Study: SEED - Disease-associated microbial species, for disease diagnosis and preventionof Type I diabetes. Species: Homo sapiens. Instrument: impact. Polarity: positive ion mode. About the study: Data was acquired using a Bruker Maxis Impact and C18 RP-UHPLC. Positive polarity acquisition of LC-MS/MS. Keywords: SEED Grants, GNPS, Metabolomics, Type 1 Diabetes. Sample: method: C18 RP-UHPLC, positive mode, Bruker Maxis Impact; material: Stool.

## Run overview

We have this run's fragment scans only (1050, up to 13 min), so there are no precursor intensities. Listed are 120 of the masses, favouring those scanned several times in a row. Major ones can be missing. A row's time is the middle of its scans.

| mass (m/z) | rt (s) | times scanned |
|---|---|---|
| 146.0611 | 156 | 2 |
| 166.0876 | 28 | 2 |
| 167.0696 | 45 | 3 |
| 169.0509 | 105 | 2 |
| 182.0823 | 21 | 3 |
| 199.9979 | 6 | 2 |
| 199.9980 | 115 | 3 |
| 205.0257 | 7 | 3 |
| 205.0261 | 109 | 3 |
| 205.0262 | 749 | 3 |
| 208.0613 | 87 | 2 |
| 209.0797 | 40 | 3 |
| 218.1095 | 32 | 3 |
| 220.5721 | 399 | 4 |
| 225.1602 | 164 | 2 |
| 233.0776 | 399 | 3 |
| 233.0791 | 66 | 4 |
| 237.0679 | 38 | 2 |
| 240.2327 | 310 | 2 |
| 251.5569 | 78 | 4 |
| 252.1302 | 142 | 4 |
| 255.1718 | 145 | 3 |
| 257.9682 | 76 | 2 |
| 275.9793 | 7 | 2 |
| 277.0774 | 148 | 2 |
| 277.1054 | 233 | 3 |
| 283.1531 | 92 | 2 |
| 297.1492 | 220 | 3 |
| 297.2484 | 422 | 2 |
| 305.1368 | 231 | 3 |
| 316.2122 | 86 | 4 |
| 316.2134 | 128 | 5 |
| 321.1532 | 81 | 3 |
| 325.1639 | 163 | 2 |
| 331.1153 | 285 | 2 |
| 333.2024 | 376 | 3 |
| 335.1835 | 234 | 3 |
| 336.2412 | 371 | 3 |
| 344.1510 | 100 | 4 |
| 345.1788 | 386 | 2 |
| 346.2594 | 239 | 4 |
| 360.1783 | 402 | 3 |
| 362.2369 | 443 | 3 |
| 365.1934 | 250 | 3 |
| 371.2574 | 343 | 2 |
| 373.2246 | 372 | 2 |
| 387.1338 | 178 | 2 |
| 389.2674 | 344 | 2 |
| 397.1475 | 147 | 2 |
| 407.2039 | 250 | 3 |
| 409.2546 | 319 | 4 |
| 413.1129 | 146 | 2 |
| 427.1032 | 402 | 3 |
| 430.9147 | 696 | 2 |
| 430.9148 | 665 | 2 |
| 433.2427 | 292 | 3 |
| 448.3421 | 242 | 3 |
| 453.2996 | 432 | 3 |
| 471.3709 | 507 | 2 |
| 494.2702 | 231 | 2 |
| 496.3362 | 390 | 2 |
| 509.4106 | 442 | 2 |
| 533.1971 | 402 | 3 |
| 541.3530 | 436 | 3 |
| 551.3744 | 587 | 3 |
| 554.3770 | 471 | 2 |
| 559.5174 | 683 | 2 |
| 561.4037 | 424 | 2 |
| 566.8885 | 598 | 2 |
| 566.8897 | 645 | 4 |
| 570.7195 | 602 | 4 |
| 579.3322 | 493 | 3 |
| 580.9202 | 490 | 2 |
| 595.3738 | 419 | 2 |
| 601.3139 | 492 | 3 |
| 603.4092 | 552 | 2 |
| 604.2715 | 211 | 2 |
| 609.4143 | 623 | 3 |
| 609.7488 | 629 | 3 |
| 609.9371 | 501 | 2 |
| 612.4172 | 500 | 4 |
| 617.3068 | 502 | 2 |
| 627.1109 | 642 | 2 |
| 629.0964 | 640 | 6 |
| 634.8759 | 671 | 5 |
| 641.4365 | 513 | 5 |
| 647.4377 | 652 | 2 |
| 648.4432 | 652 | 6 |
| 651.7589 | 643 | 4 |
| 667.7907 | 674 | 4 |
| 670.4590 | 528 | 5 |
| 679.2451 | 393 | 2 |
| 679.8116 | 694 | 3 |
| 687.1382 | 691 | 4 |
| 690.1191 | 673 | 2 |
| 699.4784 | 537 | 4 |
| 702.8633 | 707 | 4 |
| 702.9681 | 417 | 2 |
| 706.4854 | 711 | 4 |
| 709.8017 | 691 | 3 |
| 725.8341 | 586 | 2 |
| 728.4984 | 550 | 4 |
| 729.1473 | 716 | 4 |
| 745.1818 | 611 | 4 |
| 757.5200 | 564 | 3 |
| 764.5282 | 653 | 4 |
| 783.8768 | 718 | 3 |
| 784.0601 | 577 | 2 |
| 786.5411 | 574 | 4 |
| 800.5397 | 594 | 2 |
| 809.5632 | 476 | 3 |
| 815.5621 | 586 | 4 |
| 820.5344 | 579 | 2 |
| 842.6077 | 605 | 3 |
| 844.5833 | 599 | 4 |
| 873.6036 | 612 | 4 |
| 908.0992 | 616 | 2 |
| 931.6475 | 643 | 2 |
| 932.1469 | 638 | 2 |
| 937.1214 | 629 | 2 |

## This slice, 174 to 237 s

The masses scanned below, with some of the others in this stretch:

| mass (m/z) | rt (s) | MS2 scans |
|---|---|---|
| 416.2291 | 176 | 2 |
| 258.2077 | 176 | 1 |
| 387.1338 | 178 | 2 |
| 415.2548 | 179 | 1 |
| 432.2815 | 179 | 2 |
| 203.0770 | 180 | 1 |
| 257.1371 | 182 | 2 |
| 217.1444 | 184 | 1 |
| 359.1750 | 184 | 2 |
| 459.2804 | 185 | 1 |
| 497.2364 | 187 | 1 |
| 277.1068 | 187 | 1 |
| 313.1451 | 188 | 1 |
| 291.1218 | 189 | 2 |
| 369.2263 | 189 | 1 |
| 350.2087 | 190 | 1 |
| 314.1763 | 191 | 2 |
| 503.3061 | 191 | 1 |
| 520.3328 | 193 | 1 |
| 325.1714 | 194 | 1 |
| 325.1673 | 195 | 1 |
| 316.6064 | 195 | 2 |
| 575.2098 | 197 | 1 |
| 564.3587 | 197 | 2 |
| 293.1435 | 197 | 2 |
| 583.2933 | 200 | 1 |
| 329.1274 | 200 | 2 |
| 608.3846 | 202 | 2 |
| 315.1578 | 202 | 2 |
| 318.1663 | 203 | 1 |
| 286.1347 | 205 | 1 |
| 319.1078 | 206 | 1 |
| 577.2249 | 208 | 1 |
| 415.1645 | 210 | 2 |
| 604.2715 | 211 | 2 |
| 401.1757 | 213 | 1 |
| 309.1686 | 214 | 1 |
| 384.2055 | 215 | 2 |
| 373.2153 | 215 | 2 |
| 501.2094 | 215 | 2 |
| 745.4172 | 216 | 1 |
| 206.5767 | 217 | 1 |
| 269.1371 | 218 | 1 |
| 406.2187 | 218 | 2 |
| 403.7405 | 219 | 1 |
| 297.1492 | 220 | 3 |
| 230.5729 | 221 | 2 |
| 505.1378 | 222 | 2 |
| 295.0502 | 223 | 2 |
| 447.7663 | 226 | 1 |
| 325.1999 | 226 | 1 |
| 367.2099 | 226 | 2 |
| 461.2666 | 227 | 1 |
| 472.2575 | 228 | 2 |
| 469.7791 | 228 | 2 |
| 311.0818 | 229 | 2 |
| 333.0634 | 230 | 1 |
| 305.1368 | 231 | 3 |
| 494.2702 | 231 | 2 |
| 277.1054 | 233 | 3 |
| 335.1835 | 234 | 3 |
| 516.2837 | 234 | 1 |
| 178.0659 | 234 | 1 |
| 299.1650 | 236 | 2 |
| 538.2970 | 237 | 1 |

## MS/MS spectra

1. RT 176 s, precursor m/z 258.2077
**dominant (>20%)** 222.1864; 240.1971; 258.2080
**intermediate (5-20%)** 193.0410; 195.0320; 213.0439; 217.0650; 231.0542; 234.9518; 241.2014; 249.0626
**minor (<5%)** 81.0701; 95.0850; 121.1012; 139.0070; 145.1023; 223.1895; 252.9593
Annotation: Likely formula C14H27NO3 ([M+H]+, ion C14H28NO3+). This scan alone may not settle the call.
Fragment ions:
  258.2080 C14H28NO3+ (precursor)
  240.1971 C14H26NO2+ (H2O lost)
  222.1864 C14H24NO+ (2 H2O lost)
  145.1023 C11H13+
  121.1012 C9H13+
  95.0850 C7H11+
  81.0701 C6H9+

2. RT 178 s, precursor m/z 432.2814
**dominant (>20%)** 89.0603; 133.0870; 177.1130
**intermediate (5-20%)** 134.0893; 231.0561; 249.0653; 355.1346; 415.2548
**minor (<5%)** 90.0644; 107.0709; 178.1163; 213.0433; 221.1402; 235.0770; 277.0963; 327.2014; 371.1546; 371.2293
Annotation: Likely Nonaethylene glycol, OCCOCCOCCOCCOCCOCCOCCOCCOCCO (C18H38O10, [M+NH4]+). Class: Organooxygen compounds.
Fragment ions:
  415.2548 C18H39O10+ (NH3 lost)
  371.2293 C16H35O9+ (*OCCOCCOCCOCCOCCOCCOCCOCCO)
  221.1402 C10H21O5+ (*CCOCCOCCOCCOCCO)
  177.1130 C8H17O4+ (*CCOCCOCCOCCO)
  133.0870 C6H13O3+ (*CCOCCOCCO)
  89.0603 C4H9O2+ (*CCOCCO)
Structure candidates for C18H38O10 [M+NH4]+, most likely first:
  Nonaethylene glycol, OCCOCCOCCOCCOCCOCCOCCOCCOCCO, p=0.85
  other, p=0.15

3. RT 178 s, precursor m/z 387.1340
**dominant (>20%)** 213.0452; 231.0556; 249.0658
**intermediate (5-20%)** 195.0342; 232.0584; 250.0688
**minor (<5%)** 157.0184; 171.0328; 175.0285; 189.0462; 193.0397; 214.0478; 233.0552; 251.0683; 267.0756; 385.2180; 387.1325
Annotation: Likely metal adduct ion.

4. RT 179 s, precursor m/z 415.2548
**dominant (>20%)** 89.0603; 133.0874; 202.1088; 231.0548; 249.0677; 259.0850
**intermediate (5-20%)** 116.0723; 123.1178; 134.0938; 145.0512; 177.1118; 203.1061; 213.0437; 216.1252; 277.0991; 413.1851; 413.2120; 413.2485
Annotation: Elutes with scan 2, and the two masses fit one molecule, C18H38O10, as [M+NH4]+ there and [M+H]+ here. Likely Nonaethylene glycol, OCCOCCOCCOCCOCCOCCOCCOCCOCCO (C18H38O10, [M+H]+). Much of the strong signal is not assigned to this ion.

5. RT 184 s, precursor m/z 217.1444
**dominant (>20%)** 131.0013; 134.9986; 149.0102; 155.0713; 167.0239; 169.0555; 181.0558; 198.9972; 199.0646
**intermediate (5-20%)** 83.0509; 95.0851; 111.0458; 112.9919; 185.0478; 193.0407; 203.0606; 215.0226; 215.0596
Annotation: Ion formula probably C11H21O4+.

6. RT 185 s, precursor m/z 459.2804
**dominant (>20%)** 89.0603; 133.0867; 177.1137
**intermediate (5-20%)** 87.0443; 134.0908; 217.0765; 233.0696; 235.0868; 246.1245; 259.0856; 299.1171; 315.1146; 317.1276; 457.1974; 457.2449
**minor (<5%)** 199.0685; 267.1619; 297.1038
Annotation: Likely decaethylene glycol, OCCOCCOCCOCCOCCOCCOCCOCCOCCOCCO (C20H42O11, [M+H]+). Class: Organooxygen compounds.
Fragment ions:
  177.1137 C8H17O4+ (*CCOCCOCCOCCO)
  133.0867 C6H13O3+ (*CCOCCOCCO)
  89.0603 C4H9O2+ (*CCOCCO)
  87.0443 C4H7O2+
Structure candidates for C20H42O11 [M+H]+, most likely first:
  decaethylene glycol, OCCOCCOCCOCCOCCOCCOCCOCCOCCOCCO, p=0.82
  other, p=0.18

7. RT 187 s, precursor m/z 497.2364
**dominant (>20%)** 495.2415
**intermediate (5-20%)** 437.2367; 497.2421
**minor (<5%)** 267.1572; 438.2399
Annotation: Appears at about the same time as scan 6, and the two masses fit one molecule, C20H42O11, as [M+H]+ there and [M+K]+ here. So this ion is probably C20H42KO11+.

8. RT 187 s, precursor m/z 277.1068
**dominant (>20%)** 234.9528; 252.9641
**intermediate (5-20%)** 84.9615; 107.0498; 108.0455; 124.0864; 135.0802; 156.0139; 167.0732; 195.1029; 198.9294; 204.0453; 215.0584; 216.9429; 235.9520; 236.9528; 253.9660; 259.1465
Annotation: Ion formula probably C15H17O5+. This scan alone may not settle the call. Much of the strong signal is not assigned to this ion.

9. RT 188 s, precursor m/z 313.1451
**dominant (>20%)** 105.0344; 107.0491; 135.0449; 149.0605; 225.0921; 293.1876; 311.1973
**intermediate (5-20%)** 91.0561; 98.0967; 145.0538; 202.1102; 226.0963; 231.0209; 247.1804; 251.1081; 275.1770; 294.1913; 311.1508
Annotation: Ion formula probably C19H21O4+.
Fragment ions:
  251.1081 C17H15O2+ (C2H6O2 lost)
  225.0921 C15H13O2+ (C4H8O2 lost)
  149.0605 C9H9O2+
  135.0449 C8H7O2+
  107.0491 C7H7O+
  105.0344 C7H5O+
  91.0561 C7H7+

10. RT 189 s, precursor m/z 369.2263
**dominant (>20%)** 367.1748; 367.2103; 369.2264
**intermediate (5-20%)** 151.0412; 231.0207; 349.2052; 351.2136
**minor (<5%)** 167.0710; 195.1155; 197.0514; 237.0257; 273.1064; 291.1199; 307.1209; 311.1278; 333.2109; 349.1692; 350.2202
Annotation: Ion formula probably C18H34NaO6+. This scan alone may not settle the call.

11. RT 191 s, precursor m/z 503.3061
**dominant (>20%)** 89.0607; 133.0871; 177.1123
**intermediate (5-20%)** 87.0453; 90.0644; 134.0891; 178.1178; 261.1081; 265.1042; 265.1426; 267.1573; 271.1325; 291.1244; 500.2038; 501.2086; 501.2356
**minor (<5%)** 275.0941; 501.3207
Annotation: Likely undecaethylene glycol, OCCOCCOCCOCCOCCOCCOCCOCCOCCOCCOCCO (C22H46O12, [M+H]+). Class: Organooxygen compounds.
Fragment ions:
  271.1325 C17H19O3+
  267.1573 C15H23O4+
  265.1426 C15H21O4+
  177.1123 C8H17O4+ (*CCOCCOCCOCCO)
  133.0871 C6H13O3+ (*CCOCCOCCO)
  89.0607 C4H9O2+ (*CCOCCO)
  87.0453 C4H7O2+
Structure candidates for C22H46O12 [M+H]+, most likely first:
  undecaethylene glycol, OCCOCCOCCOCCOCCOCCOCCOCCOCCOCCOCCO, p=0.90
  other, p=0.10

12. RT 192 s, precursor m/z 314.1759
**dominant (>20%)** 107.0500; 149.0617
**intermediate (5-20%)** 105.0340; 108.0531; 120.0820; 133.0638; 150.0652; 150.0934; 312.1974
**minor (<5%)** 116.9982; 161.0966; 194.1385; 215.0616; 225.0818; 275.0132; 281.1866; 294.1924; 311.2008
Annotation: Composition C19H24NO3+; not identified further.
Fragment ions:
  150.0934 C9H12NO+
  149.0617 C9H9O2+
  133.0638 C9H9O+
  120.0820 C8H10N+
  107.0500 C7H7O+
  105.0340 C7H5O+

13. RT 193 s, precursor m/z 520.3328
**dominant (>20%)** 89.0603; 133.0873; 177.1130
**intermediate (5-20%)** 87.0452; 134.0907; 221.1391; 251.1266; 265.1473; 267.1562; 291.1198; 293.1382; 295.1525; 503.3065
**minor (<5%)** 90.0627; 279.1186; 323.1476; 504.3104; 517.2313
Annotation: Comes out with scan 11, and the two masses fit one molecule, C22H46O12, as [M+H]+ there and [M+NH4]+ here. Likely undecaethylene glycol, OCCOCCOCCOCCOCCOCCOCCOCCOCCOCCOCCO (C22H46O12, [M+NH4]+). Class: Organooxygen compounds.
Fragment ions:
  503.3065 C22H47O12+ (NH3 lost)
  251.1266 C14H19O4+
  221.1391 C10H21O5+ (*CCOCCOCCOCCOCCO)
  177.1130 C8H17O4+ (*CCOCCOCCOCCO)
  133.0873 C6H13O3+ (*CCOCCOCCO)
  89.0603 C4H9O2+ (*CCOCCO)
  87.0452 C4H7O2+
Structure candidates for C22H46O12 [M+NH4]+, most likely first:
  undecaethylene glycol, OCCOCCOCCOCCOCCOCCOCCOCCOCCOCCOCCO, p=0.82
  other, p=0.18

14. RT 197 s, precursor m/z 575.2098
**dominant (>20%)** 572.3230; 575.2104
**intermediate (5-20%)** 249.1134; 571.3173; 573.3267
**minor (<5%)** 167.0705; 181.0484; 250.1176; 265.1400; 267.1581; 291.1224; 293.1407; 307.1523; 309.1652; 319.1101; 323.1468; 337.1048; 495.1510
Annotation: Ion formula probably C27H36NaO12+. This scan alone may not settle the call.

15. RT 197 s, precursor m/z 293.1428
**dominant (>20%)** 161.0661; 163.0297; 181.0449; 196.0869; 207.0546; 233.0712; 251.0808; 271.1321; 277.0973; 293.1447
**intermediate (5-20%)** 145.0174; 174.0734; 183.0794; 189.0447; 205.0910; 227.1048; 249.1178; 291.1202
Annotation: Probably not a sample metabolite as such: calcium adduct ion, CaC15H25O3+.

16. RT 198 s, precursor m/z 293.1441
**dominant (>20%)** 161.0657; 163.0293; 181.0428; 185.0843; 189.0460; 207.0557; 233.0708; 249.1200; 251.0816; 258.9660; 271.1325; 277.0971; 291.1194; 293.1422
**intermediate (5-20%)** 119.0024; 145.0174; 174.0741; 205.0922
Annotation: Probably not a sample metabolite as such: calcium adduct ion, CaC15H25O3+.

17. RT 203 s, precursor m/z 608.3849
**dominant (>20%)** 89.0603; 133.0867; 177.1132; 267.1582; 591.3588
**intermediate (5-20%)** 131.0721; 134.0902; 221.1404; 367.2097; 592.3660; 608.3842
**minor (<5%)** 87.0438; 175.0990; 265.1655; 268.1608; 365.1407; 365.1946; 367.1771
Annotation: Tentatively HO-PEG13-OH, OCCOCCOCCOCCOCCOCCOCCOCCOCCOCCOCCOCCOCCO (C26H54O14, [M+NH4]+). Class: Organooxygen compounds.
Fragment ions:
  608.3842 C26H58NO14+ (precursor)
  591.3588 C26H55O14+ (NH3 lost)
  267.1582 C15H23O4+
  221.1404 C10H21O5+
  177.1132 C8H17O4+
  133.0867 C6H13O3+
  131.0721 C6H11O3+
  89.0603 C4H9O2+
  87.0438 C4H7O2+
Structure candidates for C26H54O14 [M+NH4]+, most likely first:
  HO-PEG13-OH, OCCOCCOCCOCCOCCOCCOCCOCCOCCOCCOCCOCCOCCO, p=0.61
  other, p=0.39

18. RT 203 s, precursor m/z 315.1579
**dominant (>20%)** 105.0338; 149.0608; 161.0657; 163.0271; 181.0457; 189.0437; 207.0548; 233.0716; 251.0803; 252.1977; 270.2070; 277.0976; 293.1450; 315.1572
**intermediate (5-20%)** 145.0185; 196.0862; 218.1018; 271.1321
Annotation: Ion formula probably C19H23O4+. This scan alone may not settle the call. Much of the strong signal is not assigned to this ion.

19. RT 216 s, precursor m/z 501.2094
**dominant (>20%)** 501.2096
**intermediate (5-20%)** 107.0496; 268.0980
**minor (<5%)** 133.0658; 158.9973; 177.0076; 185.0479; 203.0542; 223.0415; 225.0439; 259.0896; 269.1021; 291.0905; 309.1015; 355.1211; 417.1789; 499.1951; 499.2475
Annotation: Probably not a sample metabolite as such: calcium adduct ion, CaC18H39NO12+.

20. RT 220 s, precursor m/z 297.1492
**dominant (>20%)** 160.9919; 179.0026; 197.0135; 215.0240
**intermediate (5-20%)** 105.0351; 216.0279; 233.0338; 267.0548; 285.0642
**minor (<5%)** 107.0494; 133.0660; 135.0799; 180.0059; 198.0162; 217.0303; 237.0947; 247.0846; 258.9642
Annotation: Ion formula probably C19H21O3+. This scan alone may not settle the call. Much of the strong signal is not assigned to this ion.

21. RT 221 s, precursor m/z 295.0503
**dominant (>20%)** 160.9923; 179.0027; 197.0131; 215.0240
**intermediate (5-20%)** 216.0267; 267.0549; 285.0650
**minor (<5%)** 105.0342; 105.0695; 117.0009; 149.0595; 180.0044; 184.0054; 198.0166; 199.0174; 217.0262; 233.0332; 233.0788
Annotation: Likely metal adduct ion.

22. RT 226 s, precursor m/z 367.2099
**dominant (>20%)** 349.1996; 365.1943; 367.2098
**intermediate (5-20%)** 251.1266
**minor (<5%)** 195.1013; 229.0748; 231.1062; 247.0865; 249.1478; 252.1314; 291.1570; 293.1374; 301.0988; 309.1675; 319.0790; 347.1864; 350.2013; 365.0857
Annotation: Likely formula C18H32O6 ([M+Na]+, ion C18H32NaO6+). This scan alone may not settle the call.
Fragment ions:
  367.2098 C18H32NaO6+ (precursor)
  349.1996 C18H30NaO5+ (H2O lost)
  293.1374 C14H22NaO5+ (C4H10O lost)
  251.1266 C12H20NaO4+

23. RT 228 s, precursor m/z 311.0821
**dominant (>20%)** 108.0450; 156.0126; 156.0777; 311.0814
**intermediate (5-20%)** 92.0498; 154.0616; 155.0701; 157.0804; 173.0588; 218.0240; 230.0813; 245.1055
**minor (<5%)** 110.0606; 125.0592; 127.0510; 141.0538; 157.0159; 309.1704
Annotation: Likely Sulfadimethoxine, COc1cc(NS(=O)(=O)c2ccc(N)cc2)nc(OC)n1 (C12H14N4O4S, [M+H]+). Class: Benzene and substituted derivatives.
Fragment ions:
  311.0814 C12H15N4O4S+ (precursor)
  245.1055 C12H13N4O2+ (H2O2S lost)
  218.0240 C6H8N3O4S+ (*S(=O)(=O)Nc1cc(OC)nc(OC)n1)
  156.0777 C6H10N3O2+ (*Nc1cc(OC)nc(OC)n1)
  156.0126 C6H6NO2S+ (*S(=O)(=O)c1ccc(N)cc1)
  155.0701 C8H11O3+
  154.0616 C6H8N3O2+ (*Nc1cc(OC)nc(OC)n1)
  141.0538 C7H9O3+
  108.0450 C6H6NO+
  92.0498 C6H6N+ (*c1ccc(N)cc1)
Structure candidates for C12H14N4O4S [M+H]+, most likely first:
  Sulfadimethoxine, COc1cc(NS(=O)(=O)c2ccc(N)cc2)nc(OC)n1, p=0.79
  sulphamoprine, COc1cc(OC)nc(NS(=O)(=O)c2ccc(N)cc2)n1, p=0.09
  Sulfadoxine, COc1ncnc(NS(=O)(=O)c2ccc(N)cc2)c1OC, p=0.05
  other, p=0.07

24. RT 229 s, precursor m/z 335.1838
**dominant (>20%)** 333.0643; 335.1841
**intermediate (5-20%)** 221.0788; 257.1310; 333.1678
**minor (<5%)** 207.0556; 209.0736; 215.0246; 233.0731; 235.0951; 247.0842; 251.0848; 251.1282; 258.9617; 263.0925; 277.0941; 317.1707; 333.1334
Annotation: Ion formula probably C17H28NaO5+. Another ion of the same compound would help confirm this.

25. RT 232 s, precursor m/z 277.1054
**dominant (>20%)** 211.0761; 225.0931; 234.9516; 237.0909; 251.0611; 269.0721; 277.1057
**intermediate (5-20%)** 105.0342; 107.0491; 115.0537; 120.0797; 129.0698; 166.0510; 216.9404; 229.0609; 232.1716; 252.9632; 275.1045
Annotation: Likely inorganic or metal-containing ion. This scan alone may not settle the call.

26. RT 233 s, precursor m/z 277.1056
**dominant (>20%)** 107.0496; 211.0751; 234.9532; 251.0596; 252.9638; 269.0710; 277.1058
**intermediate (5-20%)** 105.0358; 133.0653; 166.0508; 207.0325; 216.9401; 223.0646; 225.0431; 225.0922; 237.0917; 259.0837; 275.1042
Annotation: Likely inorganic or metal-containing ion. This scan alone may not settle the call.

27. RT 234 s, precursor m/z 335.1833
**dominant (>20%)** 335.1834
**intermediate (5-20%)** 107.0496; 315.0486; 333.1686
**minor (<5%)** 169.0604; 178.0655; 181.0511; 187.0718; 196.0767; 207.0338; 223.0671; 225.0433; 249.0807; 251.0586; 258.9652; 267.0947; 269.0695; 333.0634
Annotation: Ion formula probably C17H28NaO5+. Another ion of the same compound would help confirm this.

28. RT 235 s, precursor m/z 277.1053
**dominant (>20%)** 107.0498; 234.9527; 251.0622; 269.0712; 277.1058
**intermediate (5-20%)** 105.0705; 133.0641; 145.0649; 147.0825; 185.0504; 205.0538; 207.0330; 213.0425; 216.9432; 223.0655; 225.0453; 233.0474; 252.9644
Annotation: Likely inorganic or metal-containing ion. This scan alone may not settle the call.

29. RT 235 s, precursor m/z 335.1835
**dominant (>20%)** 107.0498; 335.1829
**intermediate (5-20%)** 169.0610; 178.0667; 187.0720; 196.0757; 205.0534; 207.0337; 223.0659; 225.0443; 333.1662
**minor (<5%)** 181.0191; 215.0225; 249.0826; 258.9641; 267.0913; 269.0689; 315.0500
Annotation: Composition C17H28NaO5+; not identified further. Another ion of the same compound would help confirm this.

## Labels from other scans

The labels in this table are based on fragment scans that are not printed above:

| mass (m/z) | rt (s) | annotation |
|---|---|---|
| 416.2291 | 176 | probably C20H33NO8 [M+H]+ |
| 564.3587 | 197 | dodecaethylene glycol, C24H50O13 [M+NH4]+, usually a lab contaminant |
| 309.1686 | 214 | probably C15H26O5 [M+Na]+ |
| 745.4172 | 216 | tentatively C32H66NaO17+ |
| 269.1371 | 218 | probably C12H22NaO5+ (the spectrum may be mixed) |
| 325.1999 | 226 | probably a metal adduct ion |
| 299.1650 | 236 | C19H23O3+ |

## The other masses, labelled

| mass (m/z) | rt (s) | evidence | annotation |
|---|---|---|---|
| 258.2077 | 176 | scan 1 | probably C14H27NO3 [M+H]+ |
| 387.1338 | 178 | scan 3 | probably a metal adduct ion |
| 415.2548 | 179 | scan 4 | likely Nonaethylene glycol, C18H38O10 [M+H]+ (the spectrum may be mixed), usually a lab contaminant |
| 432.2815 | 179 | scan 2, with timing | probably [M+NH4]+ of the molecule that gives 415.2548 (likely Nonaethylene glycol), usually a lab contaminant |
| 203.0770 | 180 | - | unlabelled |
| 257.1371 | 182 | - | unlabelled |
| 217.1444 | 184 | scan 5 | tentatively C11H21O4+ |
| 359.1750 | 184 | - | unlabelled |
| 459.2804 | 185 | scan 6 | likely decaethylene glycol, C20H42O11 [M+H]+, usually a lab contaminant |
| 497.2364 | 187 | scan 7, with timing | probably [M+K]+ of the molecule that gives 459.2804 (likely decaethylene glycol), usually a lab contaminant |
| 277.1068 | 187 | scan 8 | tentatively C15H17O5+ (the spectrum may be mixed) |
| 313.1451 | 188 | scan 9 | tentatively C19H21O4+ |
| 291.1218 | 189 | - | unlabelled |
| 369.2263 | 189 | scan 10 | tentatively C18H34NaO6+ |
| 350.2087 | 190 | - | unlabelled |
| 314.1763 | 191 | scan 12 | C19H24NO3+ |
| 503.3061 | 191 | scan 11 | likely undecaethylene glycol, C22H46O12 [M+H]+, usually a lab contaminant |
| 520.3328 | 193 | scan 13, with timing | probably [M+NH4]+ of the molecule that gives 503.3061 (likely undecaethylene glycol), usually a lab contaminant |
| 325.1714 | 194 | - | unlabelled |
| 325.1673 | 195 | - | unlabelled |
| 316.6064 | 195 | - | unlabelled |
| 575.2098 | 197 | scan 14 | tentatively C27H36NaO12+ |
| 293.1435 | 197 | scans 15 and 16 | probably a calcium adduct ion |
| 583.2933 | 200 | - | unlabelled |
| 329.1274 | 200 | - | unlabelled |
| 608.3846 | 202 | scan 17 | tentatively HO-PEG13-OH, C26H54O14 [M+NH4]+, usually a lab contaminant |
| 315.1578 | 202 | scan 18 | tentatively C19H23O4+ (the spectrum may be mixed) |
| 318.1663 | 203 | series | likely a PEG-type polymer or detergent, in a series with steps of C2H4O |
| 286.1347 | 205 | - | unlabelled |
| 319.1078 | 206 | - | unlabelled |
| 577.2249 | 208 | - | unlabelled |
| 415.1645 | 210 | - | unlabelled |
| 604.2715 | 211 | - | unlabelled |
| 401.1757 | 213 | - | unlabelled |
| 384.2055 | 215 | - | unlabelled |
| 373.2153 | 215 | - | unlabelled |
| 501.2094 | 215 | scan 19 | probably a calcium adduct ion |
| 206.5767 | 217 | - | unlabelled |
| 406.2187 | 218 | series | likely a PEG-type polymer or detergent, in a series with steps of C2H4O |
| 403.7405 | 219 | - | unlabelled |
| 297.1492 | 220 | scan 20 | tentatively C19H21O3+ (the spectrum may be mixed) |
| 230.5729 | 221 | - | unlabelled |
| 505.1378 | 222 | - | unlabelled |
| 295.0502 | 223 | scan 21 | probably a metal adduct ion |
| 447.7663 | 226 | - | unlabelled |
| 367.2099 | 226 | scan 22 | probably C18H32O6 [M+Na]+ |
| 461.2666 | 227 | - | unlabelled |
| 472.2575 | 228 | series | likely a PEG-type polymer or detergent, in a series with steps of C2H4O |
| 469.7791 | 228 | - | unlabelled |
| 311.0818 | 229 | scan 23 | likely Sulfadimethoxine, C12H14N4O4S [M+H]+, often an added standard |
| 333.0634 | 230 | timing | probably [M+Na]+ of the molecule that gives 311.0818 (likely Sulfadimethoxine), often an added standard |
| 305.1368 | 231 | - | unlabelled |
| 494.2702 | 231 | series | likely a PEG-type polymer or detergent, in a series with steps of C2H4O |
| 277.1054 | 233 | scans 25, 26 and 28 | probably an inorganic or metal-containing ion |
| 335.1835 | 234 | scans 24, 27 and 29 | tentatively C17H28NaO5+ |
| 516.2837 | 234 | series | likely a PEG-type polymer or detergent, in a series with steps of C2H4O |
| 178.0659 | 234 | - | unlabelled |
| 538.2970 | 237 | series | likely a PEG-type polymer or detergent, in a series with steps of C2H4O |

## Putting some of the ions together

- At 179 s, 2 masses probably come from one molecule, likely Nonaethylene glycol (C18H38O10), usually a lab contaminant: 415.2548 [M+H]+ and 432.2815 [M+NH4]+.
- At 185 s, 2 masses probably come from one molecule, likely decaethylene glycol (C20H42O11), usually a lab contaminant: 459.2804 [M+H]+ and 497.2364 [M+K]+.
- At 191 s, 2 masses probably come from one molecule, likely undecaethylene glycol (C22H46O12), usually a lab contaminant: 503.3061 [M+H]+ and 520.3328 [M+NH4]+.
- At 229 s, 2 masses probably come from one molecule, likely Sulfadimethoxine (C12H14N4O4S), often an added standard: 311.0818 [M+H]+ and 333.0634 [M+Na]+.